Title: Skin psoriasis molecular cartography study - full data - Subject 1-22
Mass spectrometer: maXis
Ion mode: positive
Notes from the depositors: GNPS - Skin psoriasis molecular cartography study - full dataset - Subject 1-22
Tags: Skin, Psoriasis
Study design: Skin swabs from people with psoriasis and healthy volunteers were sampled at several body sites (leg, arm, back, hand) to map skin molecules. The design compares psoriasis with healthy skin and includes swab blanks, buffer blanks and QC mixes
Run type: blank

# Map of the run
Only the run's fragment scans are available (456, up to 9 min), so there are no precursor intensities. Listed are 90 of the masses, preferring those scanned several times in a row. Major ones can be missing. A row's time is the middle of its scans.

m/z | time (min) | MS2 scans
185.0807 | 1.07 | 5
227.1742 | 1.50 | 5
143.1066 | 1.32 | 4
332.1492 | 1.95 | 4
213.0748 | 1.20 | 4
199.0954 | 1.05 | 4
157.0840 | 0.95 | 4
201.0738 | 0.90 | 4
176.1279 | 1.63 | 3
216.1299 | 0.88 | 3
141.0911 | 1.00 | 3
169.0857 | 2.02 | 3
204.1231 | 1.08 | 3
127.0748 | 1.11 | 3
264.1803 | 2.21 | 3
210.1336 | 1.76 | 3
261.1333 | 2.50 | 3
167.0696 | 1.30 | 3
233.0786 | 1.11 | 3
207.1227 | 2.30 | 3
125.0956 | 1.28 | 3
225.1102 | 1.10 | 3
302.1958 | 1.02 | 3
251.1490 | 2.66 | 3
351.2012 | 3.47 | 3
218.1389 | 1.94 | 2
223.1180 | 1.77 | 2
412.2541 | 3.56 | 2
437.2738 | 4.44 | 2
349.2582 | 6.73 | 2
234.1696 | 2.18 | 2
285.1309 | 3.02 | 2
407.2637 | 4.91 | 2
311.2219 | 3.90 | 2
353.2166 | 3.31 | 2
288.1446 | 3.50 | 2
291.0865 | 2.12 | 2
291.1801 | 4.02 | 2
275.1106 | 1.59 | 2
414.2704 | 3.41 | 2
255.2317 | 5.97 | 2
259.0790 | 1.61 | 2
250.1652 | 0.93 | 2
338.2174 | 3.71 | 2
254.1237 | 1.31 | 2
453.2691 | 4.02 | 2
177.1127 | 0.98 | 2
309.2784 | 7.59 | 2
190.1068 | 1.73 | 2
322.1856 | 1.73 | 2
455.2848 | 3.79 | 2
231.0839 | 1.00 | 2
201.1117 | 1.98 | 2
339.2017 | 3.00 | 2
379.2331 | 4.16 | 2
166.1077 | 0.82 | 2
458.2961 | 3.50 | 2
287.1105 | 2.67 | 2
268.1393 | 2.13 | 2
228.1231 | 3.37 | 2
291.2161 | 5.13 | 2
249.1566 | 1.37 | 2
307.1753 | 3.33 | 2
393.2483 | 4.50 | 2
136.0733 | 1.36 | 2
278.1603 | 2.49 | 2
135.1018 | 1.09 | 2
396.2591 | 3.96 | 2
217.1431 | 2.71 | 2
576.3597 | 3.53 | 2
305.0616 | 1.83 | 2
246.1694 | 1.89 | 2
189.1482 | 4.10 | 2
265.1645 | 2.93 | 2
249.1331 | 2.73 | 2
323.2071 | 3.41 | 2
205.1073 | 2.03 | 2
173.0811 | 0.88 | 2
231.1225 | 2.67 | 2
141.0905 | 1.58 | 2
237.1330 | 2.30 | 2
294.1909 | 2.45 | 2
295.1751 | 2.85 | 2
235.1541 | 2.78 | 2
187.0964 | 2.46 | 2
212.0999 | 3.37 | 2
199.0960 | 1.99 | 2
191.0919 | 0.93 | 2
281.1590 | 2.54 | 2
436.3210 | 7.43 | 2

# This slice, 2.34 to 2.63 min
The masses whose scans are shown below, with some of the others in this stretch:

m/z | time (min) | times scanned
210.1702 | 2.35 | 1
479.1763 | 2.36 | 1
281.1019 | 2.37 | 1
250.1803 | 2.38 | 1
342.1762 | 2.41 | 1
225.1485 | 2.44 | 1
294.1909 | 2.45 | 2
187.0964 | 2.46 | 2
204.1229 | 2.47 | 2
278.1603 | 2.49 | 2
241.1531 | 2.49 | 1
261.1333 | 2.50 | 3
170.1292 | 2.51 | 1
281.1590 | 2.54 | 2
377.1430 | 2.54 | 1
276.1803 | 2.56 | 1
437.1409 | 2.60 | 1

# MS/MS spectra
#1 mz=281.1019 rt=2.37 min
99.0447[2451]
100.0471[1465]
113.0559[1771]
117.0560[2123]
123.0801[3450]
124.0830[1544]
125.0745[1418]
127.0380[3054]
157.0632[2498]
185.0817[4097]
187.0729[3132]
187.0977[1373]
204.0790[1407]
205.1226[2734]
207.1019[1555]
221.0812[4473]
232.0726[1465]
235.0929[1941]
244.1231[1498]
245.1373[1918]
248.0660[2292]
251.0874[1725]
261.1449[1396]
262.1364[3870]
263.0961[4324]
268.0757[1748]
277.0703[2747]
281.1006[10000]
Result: Tentative composition C14H17O6+. May be an in-source fragment.

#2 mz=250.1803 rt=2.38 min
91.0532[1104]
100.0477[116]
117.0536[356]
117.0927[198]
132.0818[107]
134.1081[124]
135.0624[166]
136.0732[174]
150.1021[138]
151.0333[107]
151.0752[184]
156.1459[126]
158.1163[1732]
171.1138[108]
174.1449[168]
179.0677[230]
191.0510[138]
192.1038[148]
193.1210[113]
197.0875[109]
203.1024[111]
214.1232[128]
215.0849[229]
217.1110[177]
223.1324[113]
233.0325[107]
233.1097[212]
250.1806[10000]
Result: Likely formula C15H23NO2 ([M+H]+, ion C15H24NO2+). (p = 0.84).
Peak assignments: m/z 250.1806 C15H24NO2+ (precursor) | m/z 193.1210 C12H17O2+ | m/z 158.1163 C8H16NO2+ | m/z 151.0752 C9H11O2+ | m/z 132.0818 C9H10N+ | m/z 91.0532 C7H7+

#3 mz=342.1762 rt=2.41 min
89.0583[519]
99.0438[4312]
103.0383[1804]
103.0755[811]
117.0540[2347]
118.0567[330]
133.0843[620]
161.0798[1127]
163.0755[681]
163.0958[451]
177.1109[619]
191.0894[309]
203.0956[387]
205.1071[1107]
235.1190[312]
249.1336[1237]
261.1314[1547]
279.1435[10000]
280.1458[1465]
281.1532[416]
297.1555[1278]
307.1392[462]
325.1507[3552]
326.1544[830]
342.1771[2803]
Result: Likely formula C13H24O9 ([M+NH4]+, ion C13H28NO9+). (p = 0.81).
Peak assignments: m/z 342.1771 C13H28NO9+ (precursor) | m/z 325.1507 C13H25O9+ | m/z 307.1392 C13H23O8+ | m/z 297.1555 C12H25O8+ | m/z 279.1435 C12H23O7+ | m/z 261.1314 C12H21O6+ | m/z 249.1336 C11H21O6+ | m/z 205.1071 C9H17O5+ | m/z 177.1109 C8H17O4+ | m/z 163.0958 C7H15O4+ | m/z 163.0755 C10H11O2+ | m/z 161.0798 C7H13O4+ | m/z 117.0540 C5H9O3+ | m/z 103.0755 C5H11O2+ | m/z 103.0383 C4H7O3+ | m/z 99.0438 C5H7O2+

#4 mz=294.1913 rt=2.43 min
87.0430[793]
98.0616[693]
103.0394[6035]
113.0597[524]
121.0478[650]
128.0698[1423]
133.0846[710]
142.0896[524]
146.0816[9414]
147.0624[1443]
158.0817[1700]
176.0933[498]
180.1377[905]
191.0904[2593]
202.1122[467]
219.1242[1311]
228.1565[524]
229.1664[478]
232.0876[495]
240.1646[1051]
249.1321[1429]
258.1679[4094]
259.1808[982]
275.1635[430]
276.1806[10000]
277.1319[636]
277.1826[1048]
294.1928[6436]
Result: Likely formula C13H27NO6 ([M+H]+, ion C13H28NO6+). (p = 0.78).
Peak assignments: m/z 294.1928 C13H28NO6+ (precursor) | m/z 276.1806 C13H26NO5+ | m/z 258.1679 C13H24NO4+ | m/z 249.1321 C11H21O6+ | m/z 219.1242 C10H19O5+ | m/z 191.0904 C8H15O5+ | m/z 180.1377 C11H18NO+ | m/z 158.0817 C7H12NO3+ | m/z 146.0816 C6H12NO3+ | m/z 133.0846 C6H13O3+ | m/z 128.0698 C6H10NO2+ | m/z 113.0597 C6H9O2+ | m/z 103.0394 C4H7O3+ | m/z 87.0430 C4H7O2+

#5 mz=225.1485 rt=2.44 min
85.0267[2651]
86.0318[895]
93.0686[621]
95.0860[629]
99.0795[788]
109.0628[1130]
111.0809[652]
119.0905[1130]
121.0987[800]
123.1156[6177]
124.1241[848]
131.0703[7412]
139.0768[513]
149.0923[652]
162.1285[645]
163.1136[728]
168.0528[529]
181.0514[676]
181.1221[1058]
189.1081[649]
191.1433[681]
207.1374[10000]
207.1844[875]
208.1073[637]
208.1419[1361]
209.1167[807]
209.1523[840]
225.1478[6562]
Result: Ion formula C13H21O3+; adduct and structure open. (p = 0.98).
Peak assignments: m/z 225.1478 C13H21O3+ (precursor) | m/z 209.1167 C12H17O3+ | m/z 207.1374 C13H19O2+ | m/z 181.1221 C11H17O2+ | m/z 131.0703 C6H11O3+ | m/z 123.1156 C9H15+ | m/z 111.0809 C7H11O+ | m/z 99.0795 C6H11O+ | m/z 95.0860 C7H11+ | m/z 93.0686 C7H9+

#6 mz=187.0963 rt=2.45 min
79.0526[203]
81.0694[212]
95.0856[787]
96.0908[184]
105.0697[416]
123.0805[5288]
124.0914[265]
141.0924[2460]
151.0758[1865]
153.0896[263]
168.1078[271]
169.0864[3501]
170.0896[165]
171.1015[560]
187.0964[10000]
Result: Likely formula C9H14O4 ([M+H]+, ion C9H15O4+). (p = 0.95).
Peak assignments: m/z 187.0964 C9H15O4+ (precursor) | m/z 169.0864 C9H13O3+ | m/z 151.0758 C9H11O2+ | m/z 123.0805 C8H11O+ | m/z 105.0697 C8H9+ | m/z 95.0856 C7H11+ | m/z 81.0694 C6H9+
Structure candidates for C9H14O4 [M+H]+, most likely first: 0.06 3-(7-oxooxepan-2-yl)propanoic acid, O=C(O)CCC1CCCCC(=O)O1 | 0.94 not listed

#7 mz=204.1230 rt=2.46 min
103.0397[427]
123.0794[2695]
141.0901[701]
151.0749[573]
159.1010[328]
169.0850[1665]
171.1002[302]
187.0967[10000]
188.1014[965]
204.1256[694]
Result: Appears at about the same time as scan 6, and the two masses fit one molecule, C9H14O4, as [M+H]+ there and [M+NH4]+ here. The ion is then C9H18NO4+.
Peak assignments: m/z 187.0967 C9H15O4+ | m/z 169.0850 C9H13O3+ | m/z 151.0749 C9H11O2+ | m/z 141.0901 C8H13O2+ | m/z 123.0794 C8H11O+ | m/z 103.0397 C4H7O3+

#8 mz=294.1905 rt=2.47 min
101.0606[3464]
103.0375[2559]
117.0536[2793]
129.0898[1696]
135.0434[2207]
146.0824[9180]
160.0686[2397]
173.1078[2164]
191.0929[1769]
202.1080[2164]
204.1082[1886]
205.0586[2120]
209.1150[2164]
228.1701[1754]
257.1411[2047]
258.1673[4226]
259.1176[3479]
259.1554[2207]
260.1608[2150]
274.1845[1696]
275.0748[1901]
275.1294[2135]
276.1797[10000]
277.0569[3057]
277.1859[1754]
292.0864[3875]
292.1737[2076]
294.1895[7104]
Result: Tentative composition C13H28NO6+. A better scan would help confirm this.

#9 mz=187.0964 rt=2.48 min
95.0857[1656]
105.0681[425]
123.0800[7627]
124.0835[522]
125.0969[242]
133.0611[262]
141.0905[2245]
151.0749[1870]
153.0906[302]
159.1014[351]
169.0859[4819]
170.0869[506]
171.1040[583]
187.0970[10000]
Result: Ion formula C9H15O4+; adduct and structure open. (p = 1.00).
Peak assignments: m/z 187.0970 C9H15O4+ (precursor) | m/z 169.0859 C9H13O3+ | m/z 159.1014 C8H15O3+ | m/z 151.0749 C9H11O2+ | m/z 141.0905 C8H13O2+ | m/z 123.0800 C8H11O+ | m/z 95.0857 C7H11+

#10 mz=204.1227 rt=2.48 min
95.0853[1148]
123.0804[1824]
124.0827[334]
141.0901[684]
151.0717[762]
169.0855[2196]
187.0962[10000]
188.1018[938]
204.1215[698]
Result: Elutes with scan 6, and together they fit one molecule, C9H14O4, as [M+H]+ there and [M+NH4]+ here. The ion is then C9H18NO4+.
Peak assignments: m/z 204.1215 C9H18NO4+ (precursor) | m/z 187.0962 C9H15O4+ | m/z 169.0855 C9H13O3+ | m/z 141.0901 C8H13O2+ | m/z 123.0804 C8H11O+ | m/z 95.0853 C7H11+
Structure candidates for C9H14O4 [M+NH4]+, most likely first: 0.12 5-(2-Methylpropyl)tetrahydro-2-oxo-3-furancarboxylic acid, CC(C)CC1CC(C(=O)O)C(=O)O1 | 0.05 5-Butyltetrahydro-2-oxo-3-furancarboxylic acid, CCCCC1CC(C(=O)O)C(=O)O1 | 0.03 3-(Carboxymethyl)-2,2-dimethylcyclobutanecarboxylic acid, CC1(C)C(CC(=O)O)CC1C(=O)O | 0.03 4-butyl-5-oxooxolane-2-carboxylic acid, CCCCC1CC(C(=O)O)OC1=O | 0.77 not listed

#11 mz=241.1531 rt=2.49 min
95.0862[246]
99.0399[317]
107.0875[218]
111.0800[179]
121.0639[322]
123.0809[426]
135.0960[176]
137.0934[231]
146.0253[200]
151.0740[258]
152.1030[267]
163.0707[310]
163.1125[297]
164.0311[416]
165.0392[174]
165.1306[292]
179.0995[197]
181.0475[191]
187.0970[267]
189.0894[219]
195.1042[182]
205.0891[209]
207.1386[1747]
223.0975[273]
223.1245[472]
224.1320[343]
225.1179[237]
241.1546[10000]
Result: Not annotated.

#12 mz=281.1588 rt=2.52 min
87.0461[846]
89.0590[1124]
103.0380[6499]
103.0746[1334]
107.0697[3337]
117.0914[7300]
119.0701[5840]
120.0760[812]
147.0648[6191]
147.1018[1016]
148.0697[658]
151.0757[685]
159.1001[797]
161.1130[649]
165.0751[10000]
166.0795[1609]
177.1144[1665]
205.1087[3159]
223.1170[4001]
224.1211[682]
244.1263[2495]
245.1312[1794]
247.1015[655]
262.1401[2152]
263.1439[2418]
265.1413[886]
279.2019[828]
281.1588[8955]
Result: Likely formula C12H24O7 ([M+H]+, ion C12H25O7+). (p = 0.94). Class: Carboxylic acids and derivatives.
Peak assignments: m/z 281.1588 C12H25O7+ (precursor) | m/z 223.1170 C9H19O6+ | m/z 165.0751 C6H13O5+ | m/z 151.0757 C9H11O2+ | m/z 147.1018 C7H15O3+ | m/z 147.0648 C6H11O4+ | m/z 119.0701 C5H11O3+ | m/z 117.0914 C6H13O2+ | m/z 107.0697 C4H11O3+ | m/z 103.0746 C5H11O2+ | m/z 103.0380 C4H7O3+ | m/z 89.0590 C4H9O2+

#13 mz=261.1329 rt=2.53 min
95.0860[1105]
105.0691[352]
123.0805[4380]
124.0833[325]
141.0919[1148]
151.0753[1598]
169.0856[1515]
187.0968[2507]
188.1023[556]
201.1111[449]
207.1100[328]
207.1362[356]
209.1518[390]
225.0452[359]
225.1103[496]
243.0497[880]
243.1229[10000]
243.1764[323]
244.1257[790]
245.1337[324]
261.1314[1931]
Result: Likely formula C12H20O6 ([M+H]+, ion C12H21O6+). (p = 0.73).
Peak assignments: m/z 261.1314 C12H21O6+ (precursor) | m/z 243.1229 C12H19O5+ | m/z 225.1103 C12H17O4+ | m/z 201.1111 C10H17O4+ | m/z 187.0968 C9H15O4+ | m/z 169.0856 C9H13O3+ | m/z 151.0753 C9H11O2+ | m/z 141.0919 C8H13O2+ | m/z 123.0805 C8H11O+ | m/z 95.0860 C7H11+

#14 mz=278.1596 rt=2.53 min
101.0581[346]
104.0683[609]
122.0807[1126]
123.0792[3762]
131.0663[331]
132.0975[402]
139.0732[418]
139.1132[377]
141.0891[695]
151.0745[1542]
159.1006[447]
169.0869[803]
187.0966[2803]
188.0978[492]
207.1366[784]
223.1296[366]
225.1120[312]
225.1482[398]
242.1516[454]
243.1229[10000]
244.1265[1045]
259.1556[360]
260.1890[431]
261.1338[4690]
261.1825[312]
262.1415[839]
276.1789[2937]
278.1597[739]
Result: Comes out with scan 13, and the two masses fit one molecule, C12H20O6, as [M+H]+ there and [M+NH4]+ here. The ion is then C12H24NO6+.
Peak assignments: m/z 278.1597 C12H24NO6+ (precursor) | m/z 261.1338 C12H21O6+ | m/z 243.1229 C12H19O5+ | m/z 187.0966 C9H15O4+ | m/z 169.0869 C9H13O3+ | m/z 159.1006 C8H15O3+ | m/z 151.0745 C9H11O2+ | m/z 123.0792 C8H11O+

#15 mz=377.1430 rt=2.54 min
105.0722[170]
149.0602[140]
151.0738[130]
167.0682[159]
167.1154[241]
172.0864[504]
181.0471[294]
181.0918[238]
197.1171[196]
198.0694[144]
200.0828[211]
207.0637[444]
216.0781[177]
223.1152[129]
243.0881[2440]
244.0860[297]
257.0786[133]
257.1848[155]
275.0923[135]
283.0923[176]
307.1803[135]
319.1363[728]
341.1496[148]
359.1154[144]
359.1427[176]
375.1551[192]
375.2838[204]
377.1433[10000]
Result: [M+H]+ of C17H20N4O6; best candidate, uncertain: Riboflavin, Cc1cc2nc3c(=O)[nH]c(=O)nc-3n(CC(O)C(O)C(O)CO)c2cc1C. (p = 0.56). Class: Pteridines and derivatives.
Peak assignments: m/z 377.1433 C17H21N4O6+ (precursor) | m/z 283.0923 C12H15N2O6+ | m/z 244.0860 C16H10N3+ | m/z 243.0881 C12H11N4O2+ | m/z 197.1171 C11H17O3+ | m/z 181.0918 C4H13N4O4+ | m/z 181.0471 C7H7N3O3+• | m/z 172.0864 C10H10N3+ | m/z 149.0602 C9H9O2+
Structure candidates for C17H20N4O6 [M+H]+, most likely first: 0.56 Riboflavin, Cc1cc2nc3c(=O)[nH]c(=O)nc-3n(CC(O)C(O)C(O)CO)c2cc1C | 0.44 not listed

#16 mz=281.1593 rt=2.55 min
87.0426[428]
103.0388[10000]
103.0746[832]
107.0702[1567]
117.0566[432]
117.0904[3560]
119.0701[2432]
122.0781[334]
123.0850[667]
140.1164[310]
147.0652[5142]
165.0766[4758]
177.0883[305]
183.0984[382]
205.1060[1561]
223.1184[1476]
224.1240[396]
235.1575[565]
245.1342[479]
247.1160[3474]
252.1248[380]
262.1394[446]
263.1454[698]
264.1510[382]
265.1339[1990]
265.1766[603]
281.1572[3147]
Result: Likely formula C12H24O7 ([M+H]+, ion C12H25O7+). (p = 0.95). Class: Carboxylic acids and derivatives.
Peak assignments: m/z 281.1572 C12H25O7+ (precursor) | m/z 247.1160 C11H19O6+ | m/z 223.1184 C9H19O6+ | m/z 205.1060 C9H17O5+ | m/z 165.0766 C6H13O5+ | m/z 147.0652 C6H11O4+ | m/z 119.0701 C5H11O3+ | m/z 117.0904 C6H13O2+ | m/z 107.0702 C4H11O3+ | m/z 103.0746 C5H11O2+ | m/z 103.0388 C4H7O3+

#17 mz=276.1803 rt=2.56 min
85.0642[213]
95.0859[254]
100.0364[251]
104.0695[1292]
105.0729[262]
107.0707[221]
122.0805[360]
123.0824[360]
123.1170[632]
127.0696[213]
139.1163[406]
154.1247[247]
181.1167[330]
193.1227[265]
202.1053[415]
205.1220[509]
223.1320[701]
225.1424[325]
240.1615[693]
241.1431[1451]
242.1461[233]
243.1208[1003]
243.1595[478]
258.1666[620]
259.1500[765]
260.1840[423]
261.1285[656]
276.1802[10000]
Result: Tentative composition C13H26NO5+.

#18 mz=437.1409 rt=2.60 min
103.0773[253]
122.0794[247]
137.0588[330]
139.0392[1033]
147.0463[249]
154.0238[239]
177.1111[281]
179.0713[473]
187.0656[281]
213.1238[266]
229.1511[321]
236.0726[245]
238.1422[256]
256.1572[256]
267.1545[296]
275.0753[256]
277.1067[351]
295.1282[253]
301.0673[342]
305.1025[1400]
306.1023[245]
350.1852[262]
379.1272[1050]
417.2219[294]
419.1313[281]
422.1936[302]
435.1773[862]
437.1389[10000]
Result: Precursor loses H2O to 419.1313.

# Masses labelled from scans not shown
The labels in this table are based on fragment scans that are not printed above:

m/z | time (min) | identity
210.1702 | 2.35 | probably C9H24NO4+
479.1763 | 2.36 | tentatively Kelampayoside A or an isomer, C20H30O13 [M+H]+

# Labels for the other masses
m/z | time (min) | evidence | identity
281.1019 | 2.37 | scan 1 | tentatively C14H17O6+
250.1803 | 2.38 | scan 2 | probably C15H23NO2 [M+H]+
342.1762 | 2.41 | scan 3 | probably C13H24O9 [M+NH4]+
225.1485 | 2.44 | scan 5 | C13H21O3+
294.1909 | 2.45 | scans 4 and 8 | probably C13H27NO6 [M+H]+
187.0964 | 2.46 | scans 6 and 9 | probably C9H14O4 [M+H]+
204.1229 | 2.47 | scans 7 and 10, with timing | probably [M+NH4]+ of the molecule that gives 187.0964 (C9H14O4)
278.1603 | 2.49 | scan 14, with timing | probably [M+NH4]+ of the molecule that gives 261.1333 (C12H20O6)
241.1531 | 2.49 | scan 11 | no label
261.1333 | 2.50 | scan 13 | probably C12H20O6 [M+H]+
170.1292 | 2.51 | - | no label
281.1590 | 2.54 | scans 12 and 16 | probably C12H24O7 [M+H]+
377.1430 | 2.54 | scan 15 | tentatively Riboflavin, C17H20N4O6 [M+H]+
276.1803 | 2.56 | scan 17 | tentatively C13H26NO5+
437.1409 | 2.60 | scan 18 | no label

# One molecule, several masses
- At 2.46 min, 2 masses probably come from one molecule, C9H14O4: 187.0964 [M+H]+ and 204.1229 [M+NH4]+.
- At 2.50 min, 2 masses probably come from one molecule, C12H20O6: 261.1333 [M+H]+ and 278.1603 [M+NH4]+.